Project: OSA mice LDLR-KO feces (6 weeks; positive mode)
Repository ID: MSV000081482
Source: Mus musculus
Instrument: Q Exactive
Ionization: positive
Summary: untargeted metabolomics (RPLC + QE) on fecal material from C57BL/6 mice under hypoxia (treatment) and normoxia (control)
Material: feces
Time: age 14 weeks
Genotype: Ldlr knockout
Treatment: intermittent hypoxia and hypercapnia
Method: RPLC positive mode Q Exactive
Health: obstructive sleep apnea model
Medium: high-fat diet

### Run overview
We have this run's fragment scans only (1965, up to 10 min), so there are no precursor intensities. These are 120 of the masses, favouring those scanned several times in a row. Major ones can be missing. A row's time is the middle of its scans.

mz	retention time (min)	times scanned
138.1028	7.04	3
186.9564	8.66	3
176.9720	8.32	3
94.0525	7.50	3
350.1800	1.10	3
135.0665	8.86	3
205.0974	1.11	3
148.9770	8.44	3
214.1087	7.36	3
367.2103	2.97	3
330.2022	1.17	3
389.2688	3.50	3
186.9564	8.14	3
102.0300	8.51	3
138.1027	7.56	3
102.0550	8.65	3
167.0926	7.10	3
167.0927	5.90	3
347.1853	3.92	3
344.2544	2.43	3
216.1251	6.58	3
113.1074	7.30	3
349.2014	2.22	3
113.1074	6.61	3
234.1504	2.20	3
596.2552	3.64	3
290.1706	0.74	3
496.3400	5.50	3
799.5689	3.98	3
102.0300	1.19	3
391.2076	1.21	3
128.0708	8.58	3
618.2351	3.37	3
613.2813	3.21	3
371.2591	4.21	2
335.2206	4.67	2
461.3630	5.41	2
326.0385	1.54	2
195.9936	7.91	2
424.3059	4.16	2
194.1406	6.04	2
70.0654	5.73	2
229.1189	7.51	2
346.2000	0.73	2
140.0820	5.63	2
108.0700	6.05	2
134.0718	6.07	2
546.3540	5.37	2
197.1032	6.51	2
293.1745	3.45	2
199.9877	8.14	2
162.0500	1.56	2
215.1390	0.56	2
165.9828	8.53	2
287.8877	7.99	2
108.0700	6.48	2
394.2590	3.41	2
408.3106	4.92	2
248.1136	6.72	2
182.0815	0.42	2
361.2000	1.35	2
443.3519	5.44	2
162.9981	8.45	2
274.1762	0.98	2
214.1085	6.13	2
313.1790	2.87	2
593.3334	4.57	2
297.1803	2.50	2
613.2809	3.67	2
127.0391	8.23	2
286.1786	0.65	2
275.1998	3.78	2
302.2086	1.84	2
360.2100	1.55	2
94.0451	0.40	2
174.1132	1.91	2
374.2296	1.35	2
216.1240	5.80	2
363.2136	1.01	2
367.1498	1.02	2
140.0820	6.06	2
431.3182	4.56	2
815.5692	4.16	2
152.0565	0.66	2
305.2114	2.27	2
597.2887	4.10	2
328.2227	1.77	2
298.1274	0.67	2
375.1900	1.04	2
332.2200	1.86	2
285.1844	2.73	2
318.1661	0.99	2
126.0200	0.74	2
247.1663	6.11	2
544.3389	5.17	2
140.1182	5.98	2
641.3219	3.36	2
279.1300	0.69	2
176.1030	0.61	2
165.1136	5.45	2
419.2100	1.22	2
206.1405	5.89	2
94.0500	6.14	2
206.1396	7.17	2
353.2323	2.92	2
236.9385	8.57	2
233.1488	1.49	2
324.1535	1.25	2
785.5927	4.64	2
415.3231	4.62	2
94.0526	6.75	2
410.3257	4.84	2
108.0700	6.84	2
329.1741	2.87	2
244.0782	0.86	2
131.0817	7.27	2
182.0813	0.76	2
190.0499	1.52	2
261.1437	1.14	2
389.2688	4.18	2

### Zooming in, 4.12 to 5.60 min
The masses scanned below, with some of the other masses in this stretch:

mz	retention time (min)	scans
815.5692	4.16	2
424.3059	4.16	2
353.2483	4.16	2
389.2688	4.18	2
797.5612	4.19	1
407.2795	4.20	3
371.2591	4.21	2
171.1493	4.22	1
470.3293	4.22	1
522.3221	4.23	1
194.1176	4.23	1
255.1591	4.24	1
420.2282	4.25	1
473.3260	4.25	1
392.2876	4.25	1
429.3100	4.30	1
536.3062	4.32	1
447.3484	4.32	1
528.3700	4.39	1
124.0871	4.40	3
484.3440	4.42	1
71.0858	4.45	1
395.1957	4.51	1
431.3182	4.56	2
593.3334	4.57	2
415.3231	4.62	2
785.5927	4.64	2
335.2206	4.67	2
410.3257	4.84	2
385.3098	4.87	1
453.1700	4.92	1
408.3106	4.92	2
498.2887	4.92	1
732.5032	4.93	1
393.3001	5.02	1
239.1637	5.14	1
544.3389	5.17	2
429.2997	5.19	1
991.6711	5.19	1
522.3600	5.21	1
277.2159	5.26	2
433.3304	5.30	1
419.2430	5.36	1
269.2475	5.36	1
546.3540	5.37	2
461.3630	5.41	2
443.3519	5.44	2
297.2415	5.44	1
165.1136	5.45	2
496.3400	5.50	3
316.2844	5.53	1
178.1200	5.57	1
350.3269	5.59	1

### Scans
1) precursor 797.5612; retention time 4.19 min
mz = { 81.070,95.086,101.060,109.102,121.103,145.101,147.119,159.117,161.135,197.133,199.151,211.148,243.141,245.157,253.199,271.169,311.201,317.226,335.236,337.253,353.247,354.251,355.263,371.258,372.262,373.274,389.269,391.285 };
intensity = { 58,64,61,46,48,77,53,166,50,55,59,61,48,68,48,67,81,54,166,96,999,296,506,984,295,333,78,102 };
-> By mass alone: 159.117 C12H15+, 145.101 C11H13+, 101.060 C5H9O2+, 95.086 C7H11+, 81.070 C6H9+.

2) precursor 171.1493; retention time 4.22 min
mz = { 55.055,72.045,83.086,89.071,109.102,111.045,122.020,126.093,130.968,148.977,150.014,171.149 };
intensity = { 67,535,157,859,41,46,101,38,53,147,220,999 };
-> [M+H]+ of C9H18N2O; best candidate, uncertain: 3-Cyclohexyl-1,1-dimethylurea, CN(C)C(=O)NC1CCCCC1. Estimated probability 0.62.
Structure candidates for C9H18N2O [M+H]+, most likely first:
  0.62 3-Cyclohexyl-1,1-dimethylurea, CN(C)C(=O)NC1CCCCC1
  0.38 other
Peaks:
  m/z 171.149 C9H19N2O+ precursor
  m/z 89.071 C3H9N2O+ loss of C6H10
  m/z 83.086 C6H11+ loss of C3H8N2O
  m/z 72.045 C3H6NO+ loss of C6H13N
  m/z 55.055 C4H7+

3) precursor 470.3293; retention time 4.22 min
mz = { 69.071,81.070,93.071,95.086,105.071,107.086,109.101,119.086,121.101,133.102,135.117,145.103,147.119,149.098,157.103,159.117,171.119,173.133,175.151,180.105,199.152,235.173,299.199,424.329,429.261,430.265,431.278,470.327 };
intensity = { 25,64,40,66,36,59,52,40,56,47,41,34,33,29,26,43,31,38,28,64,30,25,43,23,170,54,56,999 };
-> By mass alone: 173.133 C13H17+, 159.117 C12H15+, 135.117 C10H15+, 133.102 C10H13+, 121.101 C9H13+, 119.086 C9H11+, 109.101 C8H13+, 107.086 C8H11+, 95.086 C7H11+, 93.071 C7H9+, 81.070 C6H9+, 69.071 C5H9+.

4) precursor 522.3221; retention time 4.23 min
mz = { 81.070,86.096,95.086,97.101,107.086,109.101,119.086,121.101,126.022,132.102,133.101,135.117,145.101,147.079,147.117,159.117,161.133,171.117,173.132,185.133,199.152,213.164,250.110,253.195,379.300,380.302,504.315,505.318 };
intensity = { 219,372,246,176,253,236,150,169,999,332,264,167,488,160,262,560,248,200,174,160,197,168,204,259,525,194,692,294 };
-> By mass alone: 173.132 C13H17+, 171.117 C13H15+, 161.133 C12H17+, 159.117 C12H15+, 147.117 C11H15+, 145.101 C11H13+, 135.117 C10H15+, 133.101 C10H13+, 121.101 C9H13+, 119.086 C9H11+, 109.101 C8H13+, 107.086 C8H11+, 97.101 C7H13+, 95.086 C7H11+, 86.096 C5H12N+, 81.070 C6H9+. Ranked ion formulas (unconfirmed): C29H48NO5S+, score 0.45.

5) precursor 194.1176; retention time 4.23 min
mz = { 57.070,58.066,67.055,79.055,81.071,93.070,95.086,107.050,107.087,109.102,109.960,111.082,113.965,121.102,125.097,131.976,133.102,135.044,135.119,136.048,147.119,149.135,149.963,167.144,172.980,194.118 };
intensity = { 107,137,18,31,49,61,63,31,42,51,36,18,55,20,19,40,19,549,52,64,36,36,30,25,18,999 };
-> Ion C11H16NO2+, likely [M]+ of C11H16NO2; structure open. Estimated probability 0.77.
Structure candidates for C11H16NO2 [M]+, most likely first:
  0.46 (4-carboxyphenyl)methyl-trimethylazanium, C[N+](C)(C)Cc1ccc(C(=O)O)cc1
  0.54 other
Peaks:
  m/z 194.118 C11H16NO2+ precursor
  m/z 135.044 C8H7O2+ loss of C3H9N
  m/z 107.050 C7H7O+ loss of C4H9NO
  m/z 95.086 C7H11+ loss of C4H5NO2
  m/z 93.070 C7H9+
  m/z 81.071 C6H9+
  m/z 79.055 C6H7+
  m/z 58.066 C3H8N+
  m/z 57.070 C4H9+

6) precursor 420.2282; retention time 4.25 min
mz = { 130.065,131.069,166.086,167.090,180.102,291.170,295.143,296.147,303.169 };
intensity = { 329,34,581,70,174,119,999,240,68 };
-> Tentative composition C25H30N3O3+. Estimated probability 0.61.
Peaks:
  m/z 303.169 C17H23N2O3+
  m/z 295.143 C18H19N2O2+
  m/z 291.170 C16H23N2O3+
  m/z 180.102 C10H14NO2+
  m/z 166.086 C9H12NO2+
  m/z 130.065 C9H8N+

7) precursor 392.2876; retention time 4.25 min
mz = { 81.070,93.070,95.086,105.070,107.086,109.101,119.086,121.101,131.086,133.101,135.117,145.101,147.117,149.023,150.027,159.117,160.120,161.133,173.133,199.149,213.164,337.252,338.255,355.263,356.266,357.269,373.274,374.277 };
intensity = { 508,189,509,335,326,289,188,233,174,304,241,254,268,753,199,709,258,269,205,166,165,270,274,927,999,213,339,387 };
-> Ion C24H39O4+, likely [M+H]+ of C24H38O4; structure open. The selected precursor is its M+1 isotope peak. Estimated probability 0.76.

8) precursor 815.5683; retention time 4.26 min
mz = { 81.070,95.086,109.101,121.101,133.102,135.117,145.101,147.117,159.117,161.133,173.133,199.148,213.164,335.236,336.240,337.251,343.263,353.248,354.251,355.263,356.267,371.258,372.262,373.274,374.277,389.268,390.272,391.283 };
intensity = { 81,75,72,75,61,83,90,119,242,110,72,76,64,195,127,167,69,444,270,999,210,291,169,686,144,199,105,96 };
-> By mass alone: 173.133 C13H17+, 161.133 C12H17+, 159.117 C12H15+, 147.117 C11H15+, 145.101 C11H13+, 135.117 C10H15+, 133.102 C10H13+, 121.101 C9H13+, 109.101 C8H13+, 95.086 C7H11+, 81.070 C6H9+.

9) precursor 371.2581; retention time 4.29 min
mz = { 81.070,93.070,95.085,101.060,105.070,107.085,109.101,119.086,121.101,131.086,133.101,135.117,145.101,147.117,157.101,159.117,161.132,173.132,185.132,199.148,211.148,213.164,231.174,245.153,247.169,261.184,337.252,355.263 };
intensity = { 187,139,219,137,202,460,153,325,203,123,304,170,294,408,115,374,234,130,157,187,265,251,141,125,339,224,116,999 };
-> The ion is C24H35O3+. Estimated probability 1.00.
Peaks:
  m/z 261.184 C17H25O2+
  m/z 247.169 C16H23O2+
  m/z 245.153 C16H21O2+
  m/z 231.174 C16H23O+
  m/z 213.164 C16H21+
  m/z 211.148 C16H19+
  m/z 199.148 C15H19+
  m/z 185.132 C14H17+
  m/z 173.132 C13H17+
  m/z 161.132 C12H17+
  m/z 159.117 C12H15+
  m/z 157.101 C12H13+
  m/z 147.117 C11H15+
  m/z 145.101 C11H13+
  m/z 135.117 C10H15+
  m/z 133.101 C10H13+
  m/z 131.086 C10H11+
  m/z 121.101 C9H13+
  m/z 119.086 C9H11+
  m/z 109.101 C8H13+
  m/z 107.085 C8H11+
  m/z 105.070 C8H9+
  m/z 101.060 C5H9O2+
  m/z 95.085 C7H11+
  m/z 93.070 C7H9+
  m/z 81.070 C6H9+

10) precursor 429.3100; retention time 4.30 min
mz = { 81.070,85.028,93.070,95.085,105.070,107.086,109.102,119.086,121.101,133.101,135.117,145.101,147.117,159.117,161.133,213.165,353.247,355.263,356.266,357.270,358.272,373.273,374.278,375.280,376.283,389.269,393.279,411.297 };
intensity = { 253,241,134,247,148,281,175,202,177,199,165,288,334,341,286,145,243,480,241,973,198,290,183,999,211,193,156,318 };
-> Losses from the precursor: 3 H2O to 375.280. By mass alone: 161.133 C12H17+, 159.117 C12H15+, 147.117 C11H15+, 145.101 C11H13+, 135.117 C10H15+, 133.101 C10H13+, 121.101 C9H13+, 119.086 C9H11+, 107.086 C8H11+, 105.070 C8H9+, 95.085 C7H11+, 93.070 C7H9+, 85.028 C4H5O2+, 81.070 C6H9+.

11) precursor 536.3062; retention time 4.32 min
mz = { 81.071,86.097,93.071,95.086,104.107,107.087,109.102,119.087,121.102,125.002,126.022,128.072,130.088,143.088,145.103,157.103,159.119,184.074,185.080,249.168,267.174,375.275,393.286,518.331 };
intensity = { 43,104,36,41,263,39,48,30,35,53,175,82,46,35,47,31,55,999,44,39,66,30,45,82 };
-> By mass alone: 104.107 C5H14NO+, 86.097 C5H12N+. Commonly read as 104.107 (choline), though other structures fit.

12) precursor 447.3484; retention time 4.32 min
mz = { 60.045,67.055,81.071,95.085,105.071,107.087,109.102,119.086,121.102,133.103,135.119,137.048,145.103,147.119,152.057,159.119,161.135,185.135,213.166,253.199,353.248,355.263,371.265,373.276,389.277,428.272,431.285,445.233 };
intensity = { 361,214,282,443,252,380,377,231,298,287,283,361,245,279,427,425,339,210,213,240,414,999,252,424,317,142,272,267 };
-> Tentative composition C28H47O4+. A better scan would help confirm this. Much of the strong signal is not assigned to this ion.

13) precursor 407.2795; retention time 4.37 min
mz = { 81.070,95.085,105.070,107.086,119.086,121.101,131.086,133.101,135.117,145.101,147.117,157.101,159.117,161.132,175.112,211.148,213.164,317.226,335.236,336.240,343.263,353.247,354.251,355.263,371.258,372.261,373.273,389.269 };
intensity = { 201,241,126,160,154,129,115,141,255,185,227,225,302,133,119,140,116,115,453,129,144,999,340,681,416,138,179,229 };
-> [M+H]+ of C24H38O5; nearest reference CC(CCC(=O)O)C1CCC2C3C(=O)C(O)C4CC(O)CCC4(C)C3CCC12C, or a close isomer.
Peaks:
  m/z 389.269 C24H37O4+ loss of H2O
  m/z 371.258 C24H35O3+ loss of 2 H2O
  m/z 353.247 C24H33O2+ loss of 3 H2O
  m/z 343.263 C23H35O2+ loss of CH2O2 + H2O
  m/z 335.236 C24H31O+
  m/z 317.226 C24H29+
  m/z 211.148 C16H19+
  m/z 175.112 C12H15O+
  m/z 161.132 C12H17+
  m/z 159.117 C12H15+
  m/z 157.101 C12H13+
  m/z 147.117 C11H15+
  m/z 145.101 C11H13+
  m/z 135.117 C10H15+
  m/z 133.101 C10H13+
  m/z 131.086 C10H11+
  m/z 121.101 C9H13+
  m/z 119.086 C9H11+
  m/z 107.086 C8H11+
  m/z 105.070 C8H9+
  m/z 95.085 C7H11+
  m/z 81.070 C6H9+

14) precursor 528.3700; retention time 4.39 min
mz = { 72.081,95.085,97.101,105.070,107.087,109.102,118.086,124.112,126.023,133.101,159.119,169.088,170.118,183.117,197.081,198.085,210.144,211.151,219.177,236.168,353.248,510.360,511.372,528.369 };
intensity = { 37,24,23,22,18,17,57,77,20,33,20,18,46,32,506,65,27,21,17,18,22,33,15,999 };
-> By mass alone: 133.101 C10H13+, 124.112 C8H14N+, 118.086 C5H12NO2+, 72.081 C4H10N+.

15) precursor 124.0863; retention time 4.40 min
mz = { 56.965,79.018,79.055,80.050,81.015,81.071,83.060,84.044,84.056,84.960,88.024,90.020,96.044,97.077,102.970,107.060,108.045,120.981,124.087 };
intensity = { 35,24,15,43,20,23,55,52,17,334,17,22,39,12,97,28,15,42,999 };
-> Tentative composition C6H10N3+. This spectrum alone may not be enough to confirm it.

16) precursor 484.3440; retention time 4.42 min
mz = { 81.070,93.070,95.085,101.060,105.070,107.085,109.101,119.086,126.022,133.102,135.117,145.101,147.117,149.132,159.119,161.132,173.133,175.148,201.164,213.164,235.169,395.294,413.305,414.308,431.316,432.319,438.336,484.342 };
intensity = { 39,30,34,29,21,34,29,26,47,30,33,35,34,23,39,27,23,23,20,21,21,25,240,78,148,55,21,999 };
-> By mass alone: 173.133 C13H17+, 161.132 C12H17+, 149.132 C11H17+, 147.117 C11H15+, 145.101 C11H13+, 135.117 C10H15+, 133.102 C10H13+, 119.086 C9H11+, 109.101 C8H13+, 107.085 C8H11+, 105.070 C8H9+, 95.085 C7H11+, 93.070 C7H9+, 81.070 C6H9+.

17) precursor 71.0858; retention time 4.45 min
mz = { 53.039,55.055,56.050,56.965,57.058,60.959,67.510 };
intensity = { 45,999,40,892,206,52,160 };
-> The ion is C5H11+. Much of the strong signal is not assigned to this ion.

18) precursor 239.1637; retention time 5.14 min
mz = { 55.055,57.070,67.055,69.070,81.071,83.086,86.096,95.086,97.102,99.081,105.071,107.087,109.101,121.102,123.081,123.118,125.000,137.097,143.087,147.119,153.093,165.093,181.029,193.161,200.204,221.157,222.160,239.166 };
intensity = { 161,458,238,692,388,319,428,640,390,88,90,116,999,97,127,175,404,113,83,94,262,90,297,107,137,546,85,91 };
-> By mass alone: 123.118 C9H15+, 123.081 C8H11O+, 121.102 C9H13+, 109.101 C8H13+, 107.087 C8H11+, 105.071 C8H9+, 99.081 C6H11O+, 97.102 C7H13+, 95.086 C7H11+, 86.096 C5H12N+, 83.086 C6H11+, 81.071 C6H9+, 69.070 C5H9+, 67.055 C5H7+, 57.070 C4H9+, 55.055 C4H7+. Commonly read as 86.096 (leucine or isoleucine immonium), though other structures fit.

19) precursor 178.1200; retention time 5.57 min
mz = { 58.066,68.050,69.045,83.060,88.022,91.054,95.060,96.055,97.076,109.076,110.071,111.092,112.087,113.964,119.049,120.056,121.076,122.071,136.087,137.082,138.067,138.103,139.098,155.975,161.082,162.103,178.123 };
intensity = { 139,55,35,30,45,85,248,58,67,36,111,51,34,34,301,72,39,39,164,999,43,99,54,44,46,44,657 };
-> By mass alone: 111.092 C6H11N2+, 68.050 C4H6N+, 58.066 C3H8N+.

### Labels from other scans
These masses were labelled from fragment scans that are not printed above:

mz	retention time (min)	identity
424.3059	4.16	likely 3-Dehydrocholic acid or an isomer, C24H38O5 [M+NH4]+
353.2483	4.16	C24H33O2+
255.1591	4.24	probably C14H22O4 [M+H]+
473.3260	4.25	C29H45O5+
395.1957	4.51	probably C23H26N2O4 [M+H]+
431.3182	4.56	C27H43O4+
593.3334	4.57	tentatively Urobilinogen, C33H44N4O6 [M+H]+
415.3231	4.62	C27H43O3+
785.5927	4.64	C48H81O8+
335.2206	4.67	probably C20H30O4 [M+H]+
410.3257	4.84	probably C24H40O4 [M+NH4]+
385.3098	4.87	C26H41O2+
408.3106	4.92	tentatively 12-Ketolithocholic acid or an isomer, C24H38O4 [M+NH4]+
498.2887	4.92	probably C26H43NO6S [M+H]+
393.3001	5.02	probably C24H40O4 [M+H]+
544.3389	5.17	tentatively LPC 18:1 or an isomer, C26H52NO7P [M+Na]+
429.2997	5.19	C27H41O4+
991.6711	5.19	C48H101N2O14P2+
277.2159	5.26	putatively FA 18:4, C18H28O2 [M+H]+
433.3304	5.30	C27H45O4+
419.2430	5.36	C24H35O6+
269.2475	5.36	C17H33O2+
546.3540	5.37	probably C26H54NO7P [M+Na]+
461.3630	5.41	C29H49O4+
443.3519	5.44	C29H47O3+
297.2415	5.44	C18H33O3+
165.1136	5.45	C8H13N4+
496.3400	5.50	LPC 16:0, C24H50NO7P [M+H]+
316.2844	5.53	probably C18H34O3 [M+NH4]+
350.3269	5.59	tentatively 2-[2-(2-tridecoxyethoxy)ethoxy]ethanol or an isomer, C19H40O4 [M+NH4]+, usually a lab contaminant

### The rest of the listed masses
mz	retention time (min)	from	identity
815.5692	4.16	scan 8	unassigned
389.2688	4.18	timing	probably [M+H-H2O]+ of the molecule that gives 424.3059 (likely 3-Dehydrocholic acid or an isomer)
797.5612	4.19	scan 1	unassigned
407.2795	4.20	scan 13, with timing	tentatively CC(CCC(=O)O)C1CCC2C3C(=O)C(O)C4CC(O)CCC4(C)C3CCC12C or an isomer, C24H38O5 [M+H]+, though it may just be [M+H]+ of the molecule that gives 424.3059 (likely 3-Dehydrocholic acid or an isomer)
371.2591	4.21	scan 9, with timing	probably [M+H-2H2O]+ of the molecule that gives 424.3059 (likely 3-Dehydrocholic acid or an isomer)
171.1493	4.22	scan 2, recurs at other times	tentatively 3-Cyclohexyl-1,1-dimethylurea, C9H18N2O [M+H]+ (perhaps background, or a peak's tail)
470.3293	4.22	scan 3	unassigned
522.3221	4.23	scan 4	unassigned
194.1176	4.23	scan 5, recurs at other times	probably C11H16NO2 [M]+ (perhaps background, or a peak's tail)
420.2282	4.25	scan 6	tentatively C25H30N3O3+
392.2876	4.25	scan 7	perhaps an isotope peak of C24H39O4+
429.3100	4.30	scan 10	unassigned
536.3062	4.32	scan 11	unassigned
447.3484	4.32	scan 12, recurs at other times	tentatively C28H47O4+ (the spectrum may be mixed) (perhaps background, or a peak's tail)
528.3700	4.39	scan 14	unassigned
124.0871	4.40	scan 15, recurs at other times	tentatively C6H10N3+ (perhaps background, or a peak's tail)
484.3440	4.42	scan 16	unassigned
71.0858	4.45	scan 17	probably C5H11+ (the spectrum may be mixed)
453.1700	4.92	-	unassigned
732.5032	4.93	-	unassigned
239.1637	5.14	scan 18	unassigned
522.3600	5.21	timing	probably [M+H]+ of the molecule that gives 544.3389 (tentatively LPC 18:1 or an isomer)
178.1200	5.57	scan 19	unassigned

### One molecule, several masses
- At 4.16 min, 3 masses probably come from one molecule, likely 3-Dehydrocholic acid or an isomer (C24H38O5): 424.3059 [M+NH4]+, 389.2688 [M+H-H2O]+ and 371.2591 [M+H-2H2O]+.
- At 5.17 min, 2 masses probably come from one molecule, tentatively LPC 18:1 or an isomer (C26H52NO7P): 544.3389 [M+Na]+ and 522.3600 [M+H]+.